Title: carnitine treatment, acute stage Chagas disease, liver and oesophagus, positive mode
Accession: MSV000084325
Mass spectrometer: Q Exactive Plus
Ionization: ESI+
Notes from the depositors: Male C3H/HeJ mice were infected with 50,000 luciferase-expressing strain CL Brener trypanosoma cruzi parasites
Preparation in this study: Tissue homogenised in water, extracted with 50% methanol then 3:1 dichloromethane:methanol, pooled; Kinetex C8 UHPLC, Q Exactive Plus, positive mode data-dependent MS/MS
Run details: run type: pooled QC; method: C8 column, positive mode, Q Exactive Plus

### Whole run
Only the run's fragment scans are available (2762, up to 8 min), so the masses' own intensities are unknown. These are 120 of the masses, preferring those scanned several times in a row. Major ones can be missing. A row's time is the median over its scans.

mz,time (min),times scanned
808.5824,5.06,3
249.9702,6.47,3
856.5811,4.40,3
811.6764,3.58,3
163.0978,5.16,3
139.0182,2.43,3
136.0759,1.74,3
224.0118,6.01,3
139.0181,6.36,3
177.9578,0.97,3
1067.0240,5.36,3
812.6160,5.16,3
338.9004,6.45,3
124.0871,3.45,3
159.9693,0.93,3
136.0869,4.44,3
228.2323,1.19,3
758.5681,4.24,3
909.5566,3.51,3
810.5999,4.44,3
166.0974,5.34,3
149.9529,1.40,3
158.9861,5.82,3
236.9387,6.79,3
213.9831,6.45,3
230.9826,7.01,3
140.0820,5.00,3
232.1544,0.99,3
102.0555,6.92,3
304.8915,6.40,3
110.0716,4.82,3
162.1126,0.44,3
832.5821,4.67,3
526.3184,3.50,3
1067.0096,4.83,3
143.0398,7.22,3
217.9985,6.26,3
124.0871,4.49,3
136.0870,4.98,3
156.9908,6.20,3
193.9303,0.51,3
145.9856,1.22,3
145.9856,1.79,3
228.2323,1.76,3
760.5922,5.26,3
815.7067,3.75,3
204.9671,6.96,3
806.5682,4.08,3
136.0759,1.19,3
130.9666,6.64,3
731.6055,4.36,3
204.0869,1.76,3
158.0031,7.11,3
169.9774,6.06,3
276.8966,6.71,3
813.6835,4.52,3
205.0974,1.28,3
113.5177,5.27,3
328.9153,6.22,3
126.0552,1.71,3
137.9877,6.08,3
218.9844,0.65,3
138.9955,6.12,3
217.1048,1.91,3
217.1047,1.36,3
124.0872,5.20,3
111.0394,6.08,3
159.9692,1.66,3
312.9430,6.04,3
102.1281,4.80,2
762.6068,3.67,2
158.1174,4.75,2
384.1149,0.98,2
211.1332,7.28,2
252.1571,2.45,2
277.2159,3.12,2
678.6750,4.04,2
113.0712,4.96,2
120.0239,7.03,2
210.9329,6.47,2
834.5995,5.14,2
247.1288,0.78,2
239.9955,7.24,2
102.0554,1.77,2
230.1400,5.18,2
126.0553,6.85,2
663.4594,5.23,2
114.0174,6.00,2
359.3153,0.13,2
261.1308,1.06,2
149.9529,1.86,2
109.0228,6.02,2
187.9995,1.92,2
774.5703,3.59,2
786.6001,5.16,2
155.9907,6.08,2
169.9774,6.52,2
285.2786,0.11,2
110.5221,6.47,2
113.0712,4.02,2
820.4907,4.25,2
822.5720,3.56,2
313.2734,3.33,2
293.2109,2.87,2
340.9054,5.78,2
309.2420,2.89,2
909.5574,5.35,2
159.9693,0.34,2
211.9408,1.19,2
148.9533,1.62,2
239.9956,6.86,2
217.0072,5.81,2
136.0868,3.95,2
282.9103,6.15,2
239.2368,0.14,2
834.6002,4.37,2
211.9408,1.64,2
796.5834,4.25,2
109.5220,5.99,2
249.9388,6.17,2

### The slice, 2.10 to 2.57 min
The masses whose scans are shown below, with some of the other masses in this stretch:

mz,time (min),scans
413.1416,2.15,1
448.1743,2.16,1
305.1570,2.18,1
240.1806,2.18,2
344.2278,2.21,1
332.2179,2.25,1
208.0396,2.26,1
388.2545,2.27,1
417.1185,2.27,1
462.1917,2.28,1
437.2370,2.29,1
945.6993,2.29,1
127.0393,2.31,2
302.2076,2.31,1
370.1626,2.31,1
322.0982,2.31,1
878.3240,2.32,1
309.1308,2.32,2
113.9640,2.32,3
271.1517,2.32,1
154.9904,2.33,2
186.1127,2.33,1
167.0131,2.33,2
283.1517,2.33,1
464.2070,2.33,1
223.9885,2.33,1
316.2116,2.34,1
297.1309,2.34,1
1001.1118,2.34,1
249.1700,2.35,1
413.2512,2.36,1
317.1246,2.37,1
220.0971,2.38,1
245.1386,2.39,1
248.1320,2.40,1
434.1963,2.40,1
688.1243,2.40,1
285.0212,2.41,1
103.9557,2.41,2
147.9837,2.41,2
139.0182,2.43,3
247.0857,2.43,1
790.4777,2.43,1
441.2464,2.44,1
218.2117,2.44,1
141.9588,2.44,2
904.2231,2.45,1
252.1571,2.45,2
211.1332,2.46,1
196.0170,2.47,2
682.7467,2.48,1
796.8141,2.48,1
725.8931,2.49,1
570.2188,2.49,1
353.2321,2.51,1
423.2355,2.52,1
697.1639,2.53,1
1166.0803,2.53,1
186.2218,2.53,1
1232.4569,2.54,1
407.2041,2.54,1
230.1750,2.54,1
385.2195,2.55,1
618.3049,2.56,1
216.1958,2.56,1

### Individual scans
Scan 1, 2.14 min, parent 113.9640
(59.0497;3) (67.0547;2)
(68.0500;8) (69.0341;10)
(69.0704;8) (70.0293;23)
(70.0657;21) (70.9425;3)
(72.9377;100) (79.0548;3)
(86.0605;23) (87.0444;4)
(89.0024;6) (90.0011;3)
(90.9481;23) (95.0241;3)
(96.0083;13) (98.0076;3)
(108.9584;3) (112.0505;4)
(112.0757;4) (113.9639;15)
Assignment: Likely iron adduct ion: FeC2H4NO+. This scan alone may not settle the call.

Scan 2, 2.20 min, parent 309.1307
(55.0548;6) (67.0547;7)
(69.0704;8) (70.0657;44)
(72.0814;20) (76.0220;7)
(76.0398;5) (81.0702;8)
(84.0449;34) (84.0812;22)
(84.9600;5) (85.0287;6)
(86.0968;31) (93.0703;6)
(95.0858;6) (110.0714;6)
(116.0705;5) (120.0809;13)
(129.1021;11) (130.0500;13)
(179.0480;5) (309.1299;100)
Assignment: Ion formula probably C11H21N2O8+. The call may need more than this one scan.
Peak formulas, by exact mass: 55.0548 C4H7+ | 67.0547 C5H7+ | 69.0704 C5H9+ | 70.0657 C4H8N+ | 72.0814 C4H10N+ | 76.0398 C2H6NO2+ | 81.0702 C6H9+ | 84.0449 C4H6NO+ | 84.0812 C5H10N+ | 85.0287 C4H5O2+ | 86.0968 C5H12N+ | 93.0703 C7H9+ | 95.0858 C7H11+ | 116.0705 C5H10NO2+ (loss of C6H11NO6) | 120.0809 C8H10N+ | 129.1021 C6H13N2O+ (loss of C5H8O7) | 130.0500 C5H8NO3+ (loss of C6H13NO5) | 309.1299 C11H21N2O8+ precursor
Chance of each structure for C11H20N2O8 [M+H]+: NC(=O)CCC(NC1OC(CO)C(O)C(O)C1O)C(=O)O 0.14 | NC(=O)CCC(NC1(CO)OC(CO)C(O)C1O)C(=O)O 0.04 | none of these 0.82

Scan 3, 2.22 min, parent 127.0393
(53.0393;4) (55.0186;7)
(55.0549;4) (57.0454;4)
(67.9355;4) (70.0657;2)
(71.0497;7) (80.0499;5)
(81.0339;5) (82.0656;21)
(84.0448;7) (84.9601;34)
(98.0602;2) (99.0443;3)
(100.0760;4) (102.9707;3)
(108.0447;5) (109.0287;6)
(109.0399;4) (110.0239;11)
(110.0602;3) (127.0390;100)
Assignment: Ion formula probably C6H7O3+. This scan alone may not settle the call.

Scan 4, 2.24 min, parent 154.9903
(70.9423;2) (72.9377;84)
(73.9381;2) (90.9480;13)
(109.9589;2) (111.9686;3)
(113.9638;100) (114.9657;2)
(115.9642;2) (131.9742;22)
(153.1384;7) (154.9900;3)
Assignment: Reads as inorganic or metal-containing ion.

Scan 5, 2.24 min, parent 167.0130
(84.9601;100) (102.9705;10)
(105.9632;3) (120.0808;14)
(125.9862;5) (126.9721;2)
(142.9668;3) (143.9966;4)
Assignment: Likely calcium adduct ion: CaC5H7N2O2+.

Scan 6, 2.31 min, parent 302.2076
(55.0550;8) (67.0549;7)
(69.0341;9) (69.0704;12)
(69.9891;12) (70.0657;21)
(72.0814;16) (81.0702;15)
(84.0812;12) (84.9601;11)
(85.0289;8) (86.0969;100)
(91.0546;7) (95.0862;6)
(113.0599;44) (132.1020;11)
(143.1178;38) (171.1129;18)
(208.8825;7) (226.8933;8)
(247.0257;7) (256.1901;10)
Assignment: Ion C14H28N3O4+, likely [M+H]+ of C14H27N3O4; structure open. This scan alone may not settle the call.
Peak formulas, by exact mass: 55.0550 C4H7+ | 67.0549 C5H7+ | 69.0341 C4H5O+ | 69.0704 C5H9+ | 70.0657 C4H8N+ | 72.0814 C4H10N+ | 81.0702 C6H9+ | 84.0812 C5H10N+ | 85.0289 C4H5O2+ | 86.0969 C5H12N+ | 91.0546 C7H7+ | 95.0862 C7H11+ | 113.0599 C6H9O2+ (loss of C8H19N3O2) | 132.1020 C6H14NO2+ (loss of C8H14N2O2) | 143.1178 C7H15N2O+ (loss of C7H13NO3) | 171.1129 C8H15N2O2+ (loss of C6H13NO2)

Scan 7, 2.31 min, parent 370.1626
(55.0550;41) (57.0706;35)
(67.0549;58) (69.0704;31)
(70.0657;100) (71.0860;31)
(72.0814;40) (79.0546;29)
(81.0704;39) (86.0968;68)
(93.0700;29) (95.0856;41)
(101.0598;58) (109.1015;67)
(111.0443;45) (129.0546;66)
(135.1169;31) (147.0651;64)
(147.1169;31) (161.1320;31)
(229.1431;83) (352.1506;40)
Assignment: Tentatively the lipid LPE 9:1;O (C14H28NO8P, [M+H]+). This scan alone may not settle the call.
Peak formulas, by exact mass: 55.0550 C4H7+ | 57.0706 C4H9+ | 67.0549 C5H7+ | 69.0704 C5H9+ | 70.0657 C4H8N+ | 71.0860 C5H11+ | 72.0814 C4H10N+ | 79.0546 C6H7+ | 81.0704 C6H9+ | 86.0968 C5H12N+ | 93.0700 C7H9+ | 95.0856 C7H11+ | 101.0598 C5H9O2+ | 109.1015 C8H13+ | 111.0443 C6H7O2+ | 129.0546 C6H9O3+ | 135.1169 C10H15+ | 147.0651 C6H11O4+ | 147.1169 C11H15+ | 161.1320 C12H17+ | 229.1431 C12H21O4+ (loss of C2H8NO4P) | 352.1506 C14H27NO7P+ (loss of H2O)

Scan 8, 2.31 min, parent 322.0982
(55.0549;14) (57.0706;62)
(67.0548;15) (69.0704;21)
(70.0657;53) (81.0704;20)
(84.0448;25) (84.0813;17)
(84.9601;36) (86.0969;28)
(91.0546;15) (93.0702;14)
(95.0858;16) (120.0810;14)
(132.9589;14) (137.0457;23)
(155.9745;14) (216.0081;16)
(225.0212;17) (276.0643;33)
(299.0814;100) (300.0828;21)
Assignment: By mass alone: 120.0810 C8H10N+, 95.0858 C7H11+, 93.0702 C7H9+, 91.0546 C7H7+, 86.0969 C5H12N+, 84.0813 C5H10N+, 84.0448 C4H6NO+, 81.0704 C6H9+, 70.0657 C4H8N+, 69.0704 C5H9+, 67.0548 C5H7+, 57.0706 C4H9+, 55.0549 C4H7+. Possible markers: 86.0969 (leucine or isoleucine immonium), 84.0813 (lysine or pipecolate immonium), 84.0448 (glutamate or glutamine fragment).

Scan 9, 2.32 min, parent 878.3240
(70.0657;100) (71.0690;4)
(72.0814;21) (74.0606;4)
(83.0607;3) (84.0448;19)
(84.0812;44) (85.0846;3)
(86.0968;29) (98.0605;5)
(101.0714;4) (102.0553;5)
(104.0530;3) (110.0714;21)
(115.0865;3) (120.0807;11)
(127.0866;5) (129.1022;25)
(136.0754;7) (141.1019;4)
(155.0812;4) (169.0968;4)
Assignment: By mass alone: 120.0807 C8H10N+, 86.0968 C5H12N+, 84.0812 C5H10N+, 84.0448 C4H6NO+, 72.0814 C4H10N+, 70.0657 C4H8N+. Possible markers: 86.0968 (leucine or isoleucine immonium), 84.0812 (lysine or pipecolate immonium), 84.0448 (glutamate or glutamine fragment).

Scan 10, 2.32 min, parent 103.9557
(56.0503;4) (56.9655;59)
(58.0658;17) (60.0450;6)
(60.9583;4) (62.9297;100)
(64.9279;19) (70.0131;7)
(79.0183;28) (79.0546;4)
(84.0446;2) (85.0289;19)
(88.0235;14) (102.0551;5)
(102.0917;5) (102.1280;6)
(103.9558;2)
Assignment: Unknown.

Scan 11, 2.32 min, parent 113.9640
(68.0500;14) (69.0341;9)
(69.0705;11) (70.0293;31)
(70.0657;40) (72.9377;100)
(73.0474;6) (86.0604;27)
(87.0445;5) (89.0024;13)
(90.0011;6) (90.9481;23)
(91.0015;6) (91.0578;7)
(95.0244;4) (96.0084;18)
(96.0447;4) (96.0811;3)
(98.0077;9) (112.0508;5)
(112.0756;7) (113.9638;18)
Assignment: Likely iron adduct ion: FeC2H4NO+. This scan alone may not settle the call.

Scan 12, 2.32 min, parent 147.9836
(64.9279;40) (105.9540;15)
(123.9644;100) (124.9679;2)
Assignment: Reads as inorganic or metal-containing ion.

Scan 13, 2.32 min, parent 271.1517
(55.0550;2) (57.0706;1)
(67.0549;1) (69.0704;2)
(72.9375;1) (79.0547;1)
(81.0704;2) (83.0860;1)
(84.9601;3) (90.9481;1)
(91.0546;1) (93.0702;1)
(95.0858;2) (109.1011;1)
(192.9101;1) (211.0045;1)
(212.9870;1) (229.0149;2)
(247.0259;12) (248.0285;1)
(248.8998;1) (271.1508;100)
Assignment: By mass alone: 109.1011 C8H13+, 95.0858 C7H11+, 93.0702 C7H9+, 91.0546 C7H7+, 83.0860 C6H11+, 81.0704 C6H9+, 79.0547 C6H7+, 69.0704 C5H9+, 67.0549 C5H7+, 57.0706 C4H9+, 55.0550 C4H7+.

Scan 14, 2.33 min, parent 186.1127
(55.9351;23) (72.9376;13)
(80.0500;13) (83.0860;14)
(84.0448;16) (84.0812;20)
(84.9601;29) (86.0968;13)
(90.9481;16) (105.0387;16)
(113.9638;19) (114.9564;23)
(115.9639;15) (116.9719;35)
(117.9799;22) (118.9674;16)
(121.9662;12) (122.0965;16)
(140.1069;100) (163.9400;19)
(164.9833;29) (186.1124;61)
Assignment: Ion C9H16NO3+, likely [M+H]+ of C9H15NO3; structure open. Some main peaks are unassigned, so the spectrum may be mixed.

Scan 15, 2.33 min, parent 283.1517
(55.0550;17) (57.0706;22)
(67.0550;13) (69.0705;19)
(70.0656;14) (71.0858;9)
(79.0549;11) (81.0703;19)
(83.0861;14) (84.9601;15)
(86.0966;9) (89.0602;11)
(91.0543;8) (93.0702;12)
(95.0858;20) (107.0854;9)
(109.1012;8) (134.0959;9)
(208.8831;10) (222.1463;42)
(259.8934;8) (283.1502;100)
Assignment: By mass alone: 134.0959 C9H12N+, 109.1012 C8H13+, 107.0854 C8H11+, 95.0858 C7H11+, 93.0702 C7H9+, 91.0543 C7H7+, 89.0602 C4H9O2+, 86.0966 C5H12N+, 83.0861 C6H11+, 81.0703 C6H9+, 79.0549 C6H7+, 71.0858 C5H11+, 70.0656 C4H8N+, 69.0705 C5H9+, 67.0550 C5H7+, 57.0706 C4H9+, 55.0550 C4H7+. Possible markers: 91.0543 (benzyl or tropylium), 89.0602 (polyethylene glycol unit), 86.0966 (leucine or isoleucine immonium).

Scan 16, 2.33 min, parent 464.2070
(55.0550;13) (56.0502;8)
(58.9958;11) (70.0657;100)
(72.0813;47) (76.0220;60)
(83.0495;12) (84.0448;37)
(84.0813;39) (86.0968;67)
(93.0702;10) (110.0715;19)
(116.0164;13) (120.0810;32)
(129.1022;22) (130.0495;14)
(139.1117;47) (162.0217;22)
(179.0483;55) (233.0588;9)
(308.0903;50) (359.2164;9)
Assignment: Likely 4-hydroxynonenal glutathione, CCCCCC(O)C(CC=O)SCC(NC(=O)CCC(N)C(=O)O)C(=O)NCC(=O)O or a close isomer (C19H33N3O8S, [M+H]+). Class: Carboxylic acids and derivatives.
Peak formulas, by exact mass: 55.0550 C4H7+ | 56.0502 C3H6N+ | 58.9958 C2H3S+ | 70.0657 C4H8N+ | 72.0813 C4H10N+ | 76.0220 C2H6NS+ | 83.0495 C5H7O+ | 84.0448 C4H6NO+ | 84.0813 C5H10N+ | 86.0968 C5H12N+ | 93.0702 C7H9+ | 110.0715 C5H8N3+ | 116.0164 C4H6NOS+ | 120.0810 C8H10N+ | 129.1022 C6H13N2O+ | 130.0495 C5H8NO3+ | 139.1117 C9H15O+ | 179.0483 C5H11N2O3S+ | 233.0588 C8H13N2O4S+ | 308.0903 C10H18N3O6S+ (loss of C9H16O2) | 359.2164 C17H31N2O6+ (loss of C2H3NO2S)

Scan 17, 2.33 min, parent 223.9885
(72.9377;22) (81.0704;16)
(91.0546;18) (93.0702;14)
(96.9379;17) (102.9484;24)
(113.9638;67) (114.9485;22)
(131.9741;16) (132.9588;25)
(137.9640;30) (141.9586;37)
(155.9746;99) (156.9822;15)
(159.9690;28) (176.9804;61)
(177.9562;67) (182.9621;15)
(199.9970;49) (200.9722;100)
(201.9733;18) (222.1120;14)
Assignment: Reads as inorganic or metal-containing ion.

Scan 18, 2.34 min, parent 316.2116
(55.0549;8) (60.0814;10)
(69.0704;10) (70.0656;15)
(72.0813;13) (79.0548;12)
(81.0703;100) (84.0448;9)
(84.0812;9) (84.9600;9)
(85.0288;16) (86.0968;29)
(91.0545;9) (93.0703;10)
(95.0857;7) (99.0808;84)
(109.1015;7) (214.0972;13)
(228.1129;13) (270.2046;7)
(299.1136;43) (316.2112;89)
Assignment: Ion C16H30NO5+, likely [M+H]+ of C16H29NO5; structure open. This scan alone may not settle the call.
Peak formulas, by exact mass: 55.0549 C4H7+ | 60.0814 C3H10N+ | 69.0704 C5H9+ | 70.0656 C4H8N+ | 72.0813 C4H10N+ | 79.0548 C6H7+ | 81.0703 C6H9+ | 84.0448 C4H6NO+ | 84.0812 C5H10N+ | 85.0288 C4H5O2+ | 86.0968 C5H12N+ | 91.0545 C7H7+ | 93.0703 C7H9+ | 95.0857 C7H11+ | 99.0808 C6H11O+ | 109.1015 C8H13+ | 316.2112 C16H30NO5+ precursor

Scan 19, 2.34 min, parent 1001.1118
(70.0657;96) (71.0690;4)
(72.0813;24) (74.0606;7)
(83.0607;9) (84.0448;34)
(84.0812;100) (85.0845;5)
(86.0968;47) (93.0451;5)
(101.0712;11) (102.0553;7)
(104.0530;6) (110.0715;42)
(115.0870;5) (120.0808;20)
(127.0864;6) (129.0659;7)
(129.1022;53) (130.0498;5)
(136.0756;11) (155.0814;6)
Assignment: By mass alone: 129.0659 C5H9N2O2+, 120.0808 C8H10N+, 115.0870 C5H11N2O+, 102.0553 C4H8NO2+, 101.0712 C4H9N2O+, 86.0968 C5H12N+, 84.0812 C5H10N+, 84.0448 C4H6NO+, 83.0607 C4H7N2+, 74.0606 C3H8NO+, 72.0813 C4H10N+, 70.0657 C4H8N+. Possible markers: 120.0808 (phenylalanine immonium), 86.0968 (leucine or isoleucine immonium), 84.0812 (lysine or pipecolate immonium).

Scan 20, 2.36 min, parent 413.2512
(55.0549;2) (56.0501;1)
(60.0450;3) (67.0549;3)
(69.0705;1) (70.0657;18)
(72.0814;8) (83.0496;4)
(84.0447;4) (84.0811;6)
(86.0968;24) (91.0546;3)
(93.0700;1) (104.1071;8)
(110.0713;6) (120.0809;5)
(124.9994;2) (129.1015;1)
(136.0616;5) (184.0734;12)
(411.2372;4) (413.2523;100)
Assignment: By mass alone: 120.0809 C8H10N+, 110.0713 C5H8N3+, 104.1071 C5H14NO+, 93.0700 C7H9+, 91.0546 C7H7+, 86.0968 C5H12N+, 84.0811 C5H10N+, 84.0447 C4H6NO+, 83.0496 C5H7O+, 72.0814 C4H10N+, 70.0657 C4H8N+, 69.0705 C5H9+, 67.0549 C5H7+, 60.0450 C2H6NO+, 56.0501 C3H6N+, 55.0549 C4H7+. Possible markers: 120.0809 (phenylalanine immonium), 110.0713 (histidine immonium), 104.1071 (choline).

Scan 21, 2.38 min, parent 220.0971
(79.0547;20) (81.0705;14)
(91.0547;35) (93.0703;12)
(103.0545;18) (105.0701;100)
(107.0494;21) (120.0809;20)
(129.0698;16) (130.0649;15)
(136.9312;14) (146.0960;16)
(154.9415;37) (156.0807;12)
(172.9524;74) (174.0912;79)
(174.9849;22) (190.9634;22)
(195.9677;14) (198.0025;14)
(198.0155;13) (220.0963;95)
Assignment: Ion formula probably C12H14NO3+.
Peak formulas, by exact mass: 79.0547 C6H7+ (loss of C6H7NO3) | 81.0705 C6H9+ (loss of C6H5NO3) | 91.0547 C7H7+ (loss of C5H7NO3) | 93.0703 C7H9+ (loss of C5H5NO3) | 103.0545 C8H7+ (loss of C4H7NO3) | 105.0701 C8H9+ (loss of C4H5NO3) | 107.0494 C7H7O+ (loss of C5H7NO2) | 120.0809 C8H10N+ (loss of C4H4O3) | 129.0698 C10H9+ (loss of C2H5NO3) | 130.0649 C9H8N+ (loss of C3H6O3) | 146.0960 C10H12N+ (loss of C2H2O3) | 156.0807 C11H10N+ (loss of CH2O2 + H2O) | 174.0912 C11H12NO+ (loss of CH2O2) | 220.0963 C12H14NO3+ precursor

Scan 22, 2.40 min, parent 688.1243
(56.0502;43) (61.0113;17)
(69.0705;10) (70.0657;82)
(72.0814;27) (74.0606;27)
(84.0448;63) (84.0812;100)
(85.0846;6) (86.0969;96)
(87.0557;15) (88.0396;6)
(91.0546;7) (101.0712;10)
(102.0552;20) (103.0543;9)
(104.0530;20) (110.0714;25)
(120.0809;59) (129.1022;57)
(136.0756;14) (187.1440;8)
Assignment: By mass alone: 120.0809 C8H10N+, 103.0543 C8H7+, 102.0552 C4H8NO2+, 101.0712 C4H9N2O+, 91.0546 C7H7+, 88.0396 C3H6NO2+, 87.0557 C3H7N2O+, 86.0969 C5H12N+, 84.0812 C5H10N+, 84.0448 C4H6NO+, 74.0606 C3H8NO+, 72.0814 C4H10N+, 70.0657 C4H8N+, 69.0705 C5H9+, 56.0502 C3H6N+. Possible markers: 120.0809 (phenylalanine immonium), 86.0969 (leucine or isoleucine immonium), 84.0812 (lysine or pipecolate immonium).

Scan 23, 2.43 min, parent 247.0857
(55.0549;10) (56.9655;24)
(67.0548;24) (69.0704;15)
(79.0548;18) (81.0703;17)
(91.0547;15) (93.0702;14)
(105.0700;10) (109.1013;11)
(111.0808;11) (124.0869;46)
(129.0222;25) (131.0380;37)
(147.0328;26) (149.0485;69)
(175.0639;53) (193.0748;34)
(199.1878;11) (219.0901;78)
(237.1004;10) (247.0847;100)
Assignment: Likely calcium adduct ion: CaC9H19O5+.

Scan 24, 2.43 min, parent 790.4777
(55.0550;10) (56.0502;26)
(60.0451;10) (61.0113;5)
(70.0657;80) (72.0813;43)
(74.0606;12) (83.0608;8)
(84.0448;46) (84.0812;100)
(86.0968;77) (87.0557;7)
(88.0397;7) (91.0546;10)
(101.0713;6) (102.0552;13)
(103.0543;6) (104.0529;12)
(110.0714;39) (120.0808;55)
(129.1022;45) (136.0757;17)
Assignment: By mass alone: 120.0808 C8H10N+, 103.0543 C8H7+, 102.0552 C4H8NO2+, 101.0713 C4H9N2O+, 91.0546 C7H7+, 88.0397 C3H6NO2+, 87.0557 C3H7N2O+, 86.0968 C5H12N+, 84.0812 C5H10N+, 84.0448 C4H6NO+, 83.0608 C4H7N2+, 74.0606 C3H8NO+, 72.0813 C4H10N+, 70.0657 C4H8N+, 60.0451 C2H6NO+, 56.0502 C3H6N+, 55.0550 C4H7+. Possible markers: 120.0808 (phenylalanine immonium), 86.0968 (leucine or isoleucine immonium), 84.0812 (lysine or pipecolate immonium).

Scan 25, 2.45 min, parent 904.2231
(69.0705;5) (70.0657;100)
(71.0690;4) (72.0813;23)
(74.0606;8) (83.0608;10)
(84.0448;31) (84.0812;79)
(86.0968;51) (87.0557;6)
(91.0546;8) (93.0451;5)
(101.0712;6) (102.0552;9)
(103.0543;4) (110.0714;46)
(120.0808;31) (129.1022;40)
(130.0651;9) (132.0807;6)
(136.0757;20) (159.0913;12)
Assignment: By mass alone: 159.0913 C10H11N2+, 132.0807 C9H10N+, 130.0651 C9H8N+, 120.0808 C8H10N+, 102.0552 C4H8NO2+, 101.0712 C4H9N2O+, 93.0451 C5H5N2+, 91.0546 C7H7+, 87.0557 C3H7N2O+, 86.0968 C5H12N+, 84.0812 C5H10N+, 84.0448 C4H6NO+, 83.0608 C4H7N2+, 74.0606 C3H8NO+, 72.0813 C4H10N+, 70.0657 C4H8N+. Possible markers: 120.0808 (phenylalanine immonium), 86.0968 (leucine or isoleucine immonium), 84.0812 (lysine or pipecolate immonium).

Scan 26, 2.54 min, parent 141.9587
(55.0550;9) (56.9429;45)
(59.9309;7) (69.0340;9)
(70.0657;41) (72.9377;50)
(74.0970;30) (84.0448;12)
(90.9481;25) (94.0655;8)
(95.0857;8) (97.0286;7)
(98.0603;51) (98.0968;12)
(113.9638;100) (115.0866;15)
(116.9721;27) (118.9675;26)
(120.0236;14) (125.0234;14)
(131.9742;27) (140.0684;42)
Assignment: Likely iron adduct ion: FeC3H4NO2+.

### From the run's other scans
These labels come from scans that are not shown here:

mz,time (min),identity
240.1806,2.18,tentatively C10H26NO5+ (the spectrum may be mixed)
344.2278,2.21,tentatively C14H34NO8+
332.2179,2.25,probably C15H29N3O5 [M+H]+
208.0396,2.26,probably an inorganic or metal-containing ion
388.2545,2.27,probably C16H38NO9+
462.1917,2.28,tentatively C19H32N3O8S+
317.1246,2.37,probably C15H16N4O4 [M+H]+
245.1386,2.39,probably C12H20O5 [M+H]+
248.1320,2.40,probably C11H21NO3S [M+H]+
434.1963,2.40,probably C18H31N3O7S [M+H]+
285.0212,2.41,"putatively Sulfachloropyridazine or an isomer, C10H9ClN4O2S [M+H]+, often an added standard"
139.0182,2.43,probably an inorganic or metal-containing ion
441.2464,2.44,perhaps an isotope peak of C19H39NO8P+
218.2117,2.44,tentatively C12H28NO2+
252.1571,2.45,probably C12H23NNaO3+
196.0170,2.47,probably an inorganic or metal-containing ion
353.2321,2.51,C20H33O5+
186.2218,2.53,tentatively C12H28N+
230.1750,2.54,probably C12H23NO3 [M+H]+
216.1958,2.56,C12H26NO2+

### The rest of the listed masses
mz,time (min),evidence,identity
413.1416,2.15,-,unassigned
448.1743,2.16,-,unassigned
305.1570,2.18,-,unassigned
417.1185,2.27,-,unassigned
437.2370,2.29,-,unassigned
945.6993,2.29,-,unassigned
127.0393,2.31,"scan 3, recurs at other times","tentatively C6H7O3+ (perhaps background, or a peak's tail)"
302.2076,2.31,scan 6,probably C14H27N3O4 [M+H]+
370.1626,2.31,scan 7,"tentatively LPE 9:1;O, C14H28NO8P [M+H]+"
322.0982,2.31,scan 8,unassigned
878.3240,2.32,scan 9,unassigned
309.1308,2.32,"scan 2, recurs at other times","tentatively C11H21N2O8+ (perhaps background, or a peak's tail)"
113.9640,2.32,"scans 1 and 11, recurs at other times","probably an iron adduct ion (perhaps background, or a peak's tail)"
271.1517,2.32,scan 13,unassigned
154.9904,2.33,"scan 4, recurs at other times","probably an inorganic or metal-containing ion (perhaps background, or a peak's tail)"
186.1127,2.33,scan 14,probably C9H15NO3 [M+H]+ (the spectrum may be mixed)
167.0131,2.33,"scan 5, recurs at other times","probably a calcium adduct ion (perhaps background, or a peak's tail)"
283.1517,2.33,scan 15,unassigned
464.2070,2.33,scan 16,"likely 4-hydroxynonenal glutathione or an isomer, C19H33N3O8S [M+H]+"
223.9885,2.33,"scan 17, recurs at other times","probably an inorganic or metal-containing ion (perhaps background, or a peak's tail)"
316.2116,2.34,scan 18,probably C16H29NO5 [M+H]+
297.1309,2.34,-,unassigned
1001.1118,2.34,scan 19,unassigned
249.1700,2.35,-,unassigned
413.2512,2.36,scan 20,unassigned
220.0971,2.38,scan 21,tentatively C12H14NO3+
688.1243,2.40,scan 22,unassigned
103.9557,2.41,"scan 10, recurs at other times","unassigned (perhaps background, or a peak's tail)"
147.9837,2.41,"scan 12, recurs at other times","probably an inorganic or metal-containing ion (perhaps background, or a peak's tail)"
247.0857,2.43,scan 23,probably a calcium adduct ion
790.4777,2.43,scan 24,unassigned
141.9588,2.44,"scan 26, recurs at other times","probably an iron adduct ion (perhaps background, or a peak's tail)"
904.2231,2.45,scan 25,unassigned
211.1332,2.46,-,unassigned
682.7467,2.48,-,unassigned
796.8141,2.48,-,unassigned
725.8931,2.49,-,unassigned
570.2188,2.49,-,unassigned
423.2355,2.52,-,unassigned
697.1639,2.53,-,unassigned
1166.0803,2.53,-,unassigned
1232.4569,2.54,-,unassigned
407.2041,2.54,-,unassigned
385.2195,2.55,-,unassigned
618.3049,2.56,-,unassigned